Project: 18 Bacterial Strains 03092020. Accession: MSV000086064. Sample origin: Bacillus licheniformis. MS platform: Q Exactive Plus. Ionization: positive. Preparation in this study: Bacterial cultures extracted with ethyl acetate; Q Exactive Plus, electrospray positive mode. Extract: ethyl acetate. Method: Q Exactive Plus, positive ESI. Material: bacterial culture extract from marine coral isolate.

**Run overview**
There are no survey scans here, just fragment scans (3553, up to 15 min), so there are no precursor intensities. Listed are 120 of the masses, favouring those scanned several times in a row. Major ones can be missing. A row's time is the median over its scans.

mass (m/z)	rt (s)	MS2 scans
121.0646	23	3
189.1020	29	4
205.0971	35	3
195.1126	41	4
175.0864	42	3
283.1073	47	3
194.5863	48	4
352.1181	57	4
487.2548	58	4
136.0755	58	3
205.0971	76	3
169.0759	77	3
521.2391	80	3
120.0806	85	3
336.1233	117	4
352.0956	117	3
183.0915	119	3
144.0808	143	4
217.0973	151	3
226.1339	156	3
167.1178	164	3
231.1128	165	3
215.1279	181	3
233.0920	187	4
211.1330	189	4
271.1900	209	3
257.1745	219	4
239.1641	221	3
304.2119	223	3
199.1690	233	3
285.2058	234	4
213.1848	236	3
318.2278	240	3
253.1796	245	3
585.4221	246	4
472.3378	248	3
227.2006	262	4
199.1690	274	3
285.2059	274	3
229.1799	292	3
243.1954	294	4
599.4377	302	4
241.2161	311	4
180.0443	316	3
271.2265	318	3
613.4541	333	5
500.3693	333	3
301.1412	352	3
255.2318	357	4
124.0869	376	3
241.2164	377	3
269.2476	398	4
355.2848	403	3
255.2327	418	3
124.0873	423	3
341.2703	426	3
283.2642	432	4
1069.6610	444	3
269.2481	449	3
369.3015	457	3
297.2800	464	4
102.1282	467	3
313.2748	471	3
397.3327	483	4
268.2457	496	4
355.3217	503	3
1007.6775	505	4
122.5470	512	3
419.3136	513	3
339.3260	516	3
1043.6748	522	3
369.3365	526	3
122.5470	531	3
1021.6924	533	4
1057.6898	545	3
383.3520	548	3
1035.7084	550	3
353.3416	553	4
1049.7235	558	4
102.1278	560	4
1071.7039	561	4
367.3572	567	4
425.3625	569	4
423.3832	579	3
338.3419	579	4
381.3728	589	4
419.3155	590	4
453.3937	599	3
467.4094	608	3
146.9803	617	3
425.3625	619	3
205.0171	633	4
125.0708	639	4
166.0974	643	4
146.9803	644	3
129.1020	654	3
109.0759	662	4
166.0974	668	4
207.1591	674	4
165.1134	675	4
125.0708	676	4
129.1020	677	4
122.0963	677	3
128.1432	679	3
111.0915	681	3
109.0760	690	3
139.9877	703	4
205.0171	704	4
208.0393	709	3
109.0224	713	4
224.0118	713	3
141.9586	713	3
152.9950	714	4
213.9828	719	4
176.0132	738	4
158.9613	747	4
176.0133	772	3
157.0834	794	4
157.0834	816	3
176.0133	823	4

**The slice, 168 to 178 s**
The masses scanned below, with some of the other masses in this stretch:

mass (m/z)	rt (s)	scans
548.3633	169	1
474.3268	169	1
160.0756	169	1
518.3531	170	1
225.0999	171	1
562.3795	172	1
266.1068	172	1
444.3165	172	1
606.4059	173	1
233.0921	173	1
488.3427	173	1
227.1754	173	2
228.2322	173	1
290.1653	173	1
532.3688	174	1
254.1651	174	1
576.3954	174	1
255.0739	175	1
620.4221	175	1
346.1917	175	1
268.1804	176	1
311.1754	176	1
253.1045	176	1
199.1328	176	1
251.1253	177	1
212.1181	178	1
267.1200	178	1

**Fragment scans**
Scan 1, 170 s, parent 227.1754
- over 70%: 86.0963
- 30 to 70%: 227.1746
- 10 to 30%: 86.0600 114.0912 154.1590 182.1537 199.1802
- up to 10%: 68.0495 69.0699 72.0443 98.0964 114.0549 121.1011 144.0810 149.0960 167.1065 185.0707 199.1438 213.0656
C12H23N2O2+; most likely C12H22N2O2 as [M+H]+. No structure assigned.
Fragment ions:
227.1746 C12H23N2O2+ (precursor)
199.1802 C11H23N2O+ loss of CO
182.1537 C11H20NO+ loss of CH3NO
154.1590 C10H20N+ loss of C2H3NO2
114.0912 C6H12NO+ loss of C6H11NO
86.0963 C5H12N+ loss of C7H11NO2
86.0600 C4H8NO+ loss of C8H15NO
69.0699 C5H9+ loss of C7H14N2O2
Possible structures for C12H22N2O2 [M+H]+ (probability):
0.51 Cyclo(L-leucyl-leucyl), CC(C)CC1NC(=O)C(CC(C)C)NC1=O
0.04 Cyclo-(Leu-Ile), CCC(C)C1N=C(O)C(CC(C)C)N=C1O
0.45 none of these

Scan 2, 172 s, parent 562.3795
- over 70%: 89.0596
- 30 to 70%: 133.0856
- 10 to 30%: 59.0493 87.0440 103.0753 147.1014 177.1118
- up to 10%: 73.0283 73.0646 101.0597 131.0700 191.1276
C25H56NO12+; most likely C25H52O12 as [M+NH4]+. No structure assigned.
Fragment ions:
191.1276 C9H19O4+
177.1118 C8H17O4+
147.1014 C7H15O3+
133.0856 C6H13O3+
103.0753 C5H11O2+
101.0597 C5H9O2+
89.0596 C4H9O2+
87.0440 C4H7O2+
59.0493 C3H7O+
Possible structures for C25H52O12 [M+NH4]+ (probability):
0.06 CC(C)OCCOCCOCCOCCOCCOCCOCCOCCOCCOCCOCCO
0.05 CCOCCOCCOCCOCCOCCOCCOCCOCCOCCOCCOCCOC
0.04 CC(COCCOCCOCCOCCOCCO)OCC(C)OCC(C)OCCOCCOCCO (in silico)
0.85 none of these

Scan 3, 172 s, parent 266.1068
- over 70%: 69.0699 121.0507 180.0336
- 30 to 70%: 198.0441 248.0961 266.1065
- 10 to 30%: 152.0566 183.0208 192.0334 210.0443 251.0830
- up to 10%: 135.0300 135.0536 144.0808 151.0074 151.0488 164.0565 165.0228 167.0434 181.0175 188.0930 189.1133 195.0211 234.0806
C11H16N5OS+; most likely C11H15N5OS as [M+H]+. No structure assigned.
Fragment ions:
266.1065 C11H16N5OS+ (precursor)
251.0830 C10H13N5OS+•
248.0961 C11H14N5S+ loss of H2O
210.0443 C7H8N5OS+ loss of C4H8
198.0441 C6H8N5OS+ loss of C5H8
192.0334 C7H6N5S+ loss of C4H10O
189.1133 C10H13N4+ loss of CH3NOS
183.0208 C5H5N5OS+•
180.0336 C6H6N5S+ loss of C5H10O
165.0228 C6H5N4S+ loss of C5H11NO
152.0566 C5H6N5O+ loss of C6H10S
151.0074 C5H3N4S+ loss of C6H13NO
121.0507 C5H5N4+ loss of C6H11NOS
69.0699 C5H9+ loss of C6H7N5OS
Possible structures for C11H15N5OS [M+H]+ (probability):
0.21 CC(C)=CCNc1nc(S(C)=O)nc2nc[nH]c12 (in silico)
0.79 none of these

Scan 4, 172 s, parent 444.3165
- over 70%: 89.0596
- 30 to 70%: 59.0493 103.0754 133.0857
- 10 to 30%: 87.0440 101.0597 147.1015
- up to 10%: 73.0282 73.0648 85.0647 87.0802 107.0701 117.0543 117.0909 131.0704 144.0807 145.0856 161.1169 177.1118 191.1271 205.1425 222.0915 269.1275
C20H46NO9+; most likely C20H42O9 as [M+NH4]+. No structure assigned.
Fragment ions:
191.1271 C9H19O4+
177.1118 C8H17O4+
161.1169 C8H17O3+
147.1015 C7H15O3+
133.0857 C6H13O3+
117.0909 C6H13O2+
103.0754 C5H11O2+
101.0597 C5H9O2+
89.0596 C4H9O2+
87.0440 C4H7O2+
73.0648 C4H9O+
59.0493 C3H7O+

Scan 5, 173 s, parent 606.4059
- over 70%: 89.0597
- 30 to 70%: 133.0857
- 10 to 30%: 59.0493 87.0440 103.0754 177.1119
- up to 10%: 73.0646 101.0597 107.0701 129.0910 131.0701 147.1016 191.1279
C27H60NO13+; most likely C27H56O13 as [M+NH4]+. No structure assigned.
Fragment ions:
177.1119 C8H17O4+
147.1016 C7H15O3+
133.0857 C6H13O3+
131.0701 C6H11O3+
103.0754 C5H11O2+
101.0597 C5H9O2+
89.0597 C4H9O2+
87.0440 C4H7O2+
59.0493 C3H7O+

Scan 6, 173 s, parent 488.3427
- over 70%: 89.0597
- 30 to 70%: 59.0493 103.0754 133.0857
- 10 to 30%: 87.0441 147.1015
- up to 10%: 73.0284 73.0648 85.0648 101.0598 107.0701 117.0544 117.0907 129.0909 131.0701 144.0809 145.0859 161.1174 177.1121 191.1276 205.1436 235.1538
C22H50NO10+; most likely C22H46O10 as [M+NH4]+. No structure assigned.
Fragment ions:
191.1276 C9H19O4+
177.1121 C8H17O4+
161.1174 C8H17O3+
147.1015 C7H15O3+
133.0857 C6H13O3+
131.0701 C6H11O3+
117.0907 C6H13O2+
117.0544 C5H9O3+
103.0754 C5H11O2+
101.0598 C5H9O2+
89.0597 C4H9O2+
87.0441 C4H7O2+
73.0648 C4H9O+
59.0493 C3H7O+
Possible structures for C22H46O10 [M+NH4]+ (probability):
0.28 CCCOCCOCCOCCOCCOCCOCCOCCOCCOCCOC
0.11 COCCOCCOCCOCCOCCOCCOCCOCCOCCOC(C)C
0.61 none of these

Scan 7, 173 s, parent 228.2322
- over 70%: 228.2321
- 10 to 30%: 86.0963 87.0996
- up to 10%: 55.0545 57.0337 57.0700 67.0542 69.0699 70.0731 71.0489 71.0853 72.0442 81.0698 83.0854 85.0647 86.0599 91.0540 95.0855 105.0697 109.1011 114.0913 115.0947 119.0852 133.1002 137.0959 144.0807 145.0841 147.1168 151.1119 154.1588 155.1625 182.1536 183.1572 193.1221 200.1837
Best ion formula, uncertain: C14H30NO+. The call may need more than this one scan.

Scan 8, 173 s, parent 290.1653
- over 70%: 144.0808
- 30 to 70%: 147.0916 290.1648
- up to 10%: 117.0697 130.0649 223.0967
C19H20N3+; most likely C19H19N3 as [M+H]+. No structure assigned.
Fragment ions:
290.1648 C19H20N3+ (precursor)
147.0916 C9H11N2+ loss of C10H9N
144.0808 C10H10N+ loss of C9H10N2
130.0649 C9H8N+ loss of C10H12N2

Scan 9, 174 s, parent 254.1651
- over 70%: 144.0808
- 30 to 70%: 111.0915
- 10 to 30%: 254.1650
Composition C16H20N3+; not identified further.
Fragment ions:
254.1650 C16H20N3+ (precursor)
144.0808 C10H10N+ loss of C6H10N2
111.0915 C6H11N2+ loss of C10H9N

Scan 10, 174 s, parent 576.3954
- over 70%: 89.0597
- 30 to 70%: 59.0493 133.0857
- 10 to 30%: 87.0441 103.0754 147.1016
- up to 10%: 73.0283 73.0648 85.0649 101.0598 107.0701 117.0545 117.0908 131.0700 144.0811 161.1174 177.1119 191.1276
C26H58NO12+; most likely C26H54O12 as [M+NH4]+. No structure assigned. Likely class: Organooxygen compounds.
Fragment ions:
191.1276 C9H19O4+
177.1119 C8H17O4+
147.1016 C7H15O3+
133.0857 C6H13O3+
117.0545 C5H9O3+
103.0754 C5H11O2+
101.0598 C5H9O2+
89.0597 C4H9O2+
87.0441 C4H7O2+
59.0493 C3H7O+
Possible structures for C26H54O12 [M+NH4]+ (probability):
0.21 COCCOCCOCCOCCOCCOCCOCCOCCOCCOCCOCCOC(C)C
0.09 CCCOCCOCCOCCOCCOCCOCCOCCOCCOCCOCCOCCOC
0.04 CCCOCCOCCOCCOCC(COCCOCCOCCOC)OCCOCCOCCOC
0.66 none of these

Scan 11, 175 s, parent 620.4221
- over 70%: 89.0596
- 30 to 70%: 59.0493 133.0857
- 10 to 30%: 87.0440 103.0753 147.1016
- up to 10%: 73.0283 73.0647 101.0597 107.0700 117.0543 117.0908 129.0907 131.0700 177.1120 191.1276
C28H62NO13+; most likely C28H58O13 as [M+NH4]+. No structure assigned.
Fragment ions:
191.1276 C9H19O4+
177.1120 C8H17O4+
147.1016 C7H15O3+
133.0857 C6H13O3+
117.0543 C5H9O3+
103.0753 C5H11O2+
101.0597 C5H9O2+
89.0596 C4H9O2+
87.0440 C4H7O2+
73.0647 C4H9O+
59.0493 C3H7O+

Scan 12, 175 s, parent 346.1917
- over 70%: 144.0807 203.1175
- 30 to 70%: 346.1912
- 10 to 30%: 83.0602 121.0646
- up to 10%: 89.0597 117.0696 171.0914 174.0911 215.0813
C22H24N3O+; most likely C22H23N3O as [M+H]+. No structure assigned.
Fragment ions:
346.1912 C22H24N3O+ (precursor)
203.1175 C12H15N2O+ loss of C10H9N
174.0911 C11H12NO+ loss of C11H12N2
171.0914 C11H11N2+ loss of C11H13NO
144.0807 C10H10N+
121.0646 C8H9O+
83.0602 C4H7N2+

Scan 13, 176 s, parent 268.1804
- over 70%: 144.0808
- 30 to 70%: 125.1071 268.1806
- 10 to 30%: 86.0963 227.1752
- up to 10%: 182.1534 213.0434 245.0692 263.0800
C17H22N3+; most likely C17H21N3 as [M+H]+. No structure assigned.
Fragment ions:
268.1806 C17H22N3+ (precursor)
144.0808 C10H10N+ loss of C7H12N2
125.1071 C7H13N2+ loss of C10H9N
86.0963 C5H12N+ loss of C12H10N2

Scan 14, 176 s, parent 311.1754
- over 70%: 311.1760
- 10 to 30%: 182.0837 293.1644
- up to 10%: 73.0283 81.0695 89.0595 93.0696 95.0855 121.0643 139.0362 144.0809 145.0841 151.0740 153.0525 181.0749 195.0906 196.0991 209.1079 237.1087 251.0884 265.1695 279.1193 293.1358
C19H23N2O2+; most likely C19H22N2O2 as [M+H]+. No structure assigned.
Fragment ions:
311.1760 C19H23N2O2+ (precursor)
293.1644 C19H21N2O+ loss of H2O
265.1695 C18H21N2+ loss of CH2O2
182.0837 C12H10N2+•
144.0809 C10H10N+ loss of C9H13NO2
Possible structures for C19H22N2O2 [M+H]+ (probability):
0.17 O=C(O)CCCCCCCc1nccc2c1[nH]c1ccccc12 (in silico)
0.12 9-cyclopenta[f]indazol-3-ylnonanoic acid, O=C(O)CCCCCCCCC1=NN=c2cc3c(cc21)=CC=C3
0.71 none of these

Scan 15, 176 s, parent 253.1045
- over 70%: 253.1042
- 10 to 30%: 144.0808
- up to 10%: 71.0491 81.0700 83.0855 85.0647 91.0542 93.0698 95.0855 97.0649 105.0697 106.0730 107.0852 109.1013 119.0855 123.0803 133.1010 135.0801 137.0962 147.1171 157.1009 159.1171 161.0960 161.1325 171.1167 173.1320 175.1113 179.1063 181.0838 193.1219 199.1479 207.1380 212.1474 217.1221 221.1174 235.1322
C11H18NaO5+; most likely C11H18O5 as [M+Na]+. No structure assigned. This ion alone may not settle the call.
Fragment ions:
253.1042 C11H18NaO5+ (precursor)
181.0838 C8H14NaO3+ loss of C3H4O2
179.1063 C11H15O2+
161.0960 C11H13O+
137.0962 C9H13O+ loss of C2H5NaO4
135.0801 C9H11O+
133.1010 C10H13+
123.0803 C8H11O+ loss of C3H7NaO4
119.0855 C9H11+
109.1013 C8H13+ loss of C3H5NaO5
107.0852 C8H11+ loss of C3H7NaO5
105.0697 C8H9+
97.0649 C6H9O+ loss of C5H9NaO4
95.0855 C7H11+ loss of C4H7NaO5
93.0698 C7H9+ loss of C4H9NaO5
91.0542 C7H7+
85.0647 C5H9O+ loss of C6H9NaO4
83.0855 C6H11+ loss of C5H7NaO5
81.0700 C6H9+ loss of C5H9NaO5
71.0491 C4H7O+ loss of C7H11NaO4

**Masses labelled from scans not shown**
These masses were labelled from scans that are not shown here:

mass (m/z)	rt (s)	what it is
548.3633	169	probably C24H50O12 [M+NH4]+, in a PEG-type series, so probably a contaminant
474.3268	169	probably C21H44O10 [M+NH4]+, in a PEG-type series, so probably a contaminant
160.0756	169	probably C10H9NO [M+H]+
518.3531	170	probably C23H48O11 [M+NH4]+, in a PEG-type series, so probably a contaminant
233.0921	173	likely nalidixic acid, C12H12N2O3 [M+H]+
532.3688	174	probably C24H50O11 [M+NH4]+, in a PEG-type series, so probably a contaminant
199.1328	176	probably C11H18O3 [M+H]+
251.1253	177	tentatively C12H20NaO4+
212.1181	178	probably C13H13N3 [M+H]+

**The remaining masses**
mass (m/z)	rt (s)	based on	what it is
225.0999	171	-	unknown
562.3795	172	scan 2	probably C25H52O12 [M+NH4]+, in a PEG-type series, so probably a contaminant
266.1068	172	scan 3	probably C11H15N5OS [M+H]+
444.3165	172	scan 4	probably C20H42O9 [M+NH4]+, in a PEG-type series, so probably a contaminant
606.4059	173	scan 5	probably C27H56O13 [M+NH4]+, in a PEG-type series, so probably a contaminant
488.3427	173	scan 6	probably C22H46O10 [M+NH4]+, in a PEG-type series, so probably a contaminant
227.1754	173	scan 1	probably C12H22N2O2 [M+H]+
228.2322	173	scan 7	tentatively C14H30NO+
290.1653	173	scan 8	probably C19H19N3 [M+H]+
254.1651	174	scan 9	C16H20N3+
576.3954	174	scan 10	probably C26H54O12 [M+NH4]+, in a PEG-type series, so probably a contaminant
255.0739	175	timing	probably [M+Na]+ of the molecule that gives 233.0921 (likely nalidixic acid)
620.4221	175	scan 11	probably C28H58O13 [M+NH4]+, in a PEG-type series, so probably a contaminant
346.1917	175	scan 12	probably C22H23N3O [M+H]+
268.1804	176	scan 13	probably C17H21N3 [M+H]+
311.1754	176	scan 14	probably C19H22N2O2 [M+H]+
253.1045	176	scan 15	probably C11H18O5 [M+Na]+
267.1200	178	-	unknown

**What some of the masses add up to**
- At 173 s, 2 masses probably come from one molecule, likely nalidixic acid (C12H12N2O3): 233.0921 [M+H]+ and 255.0739 [M+Na]+.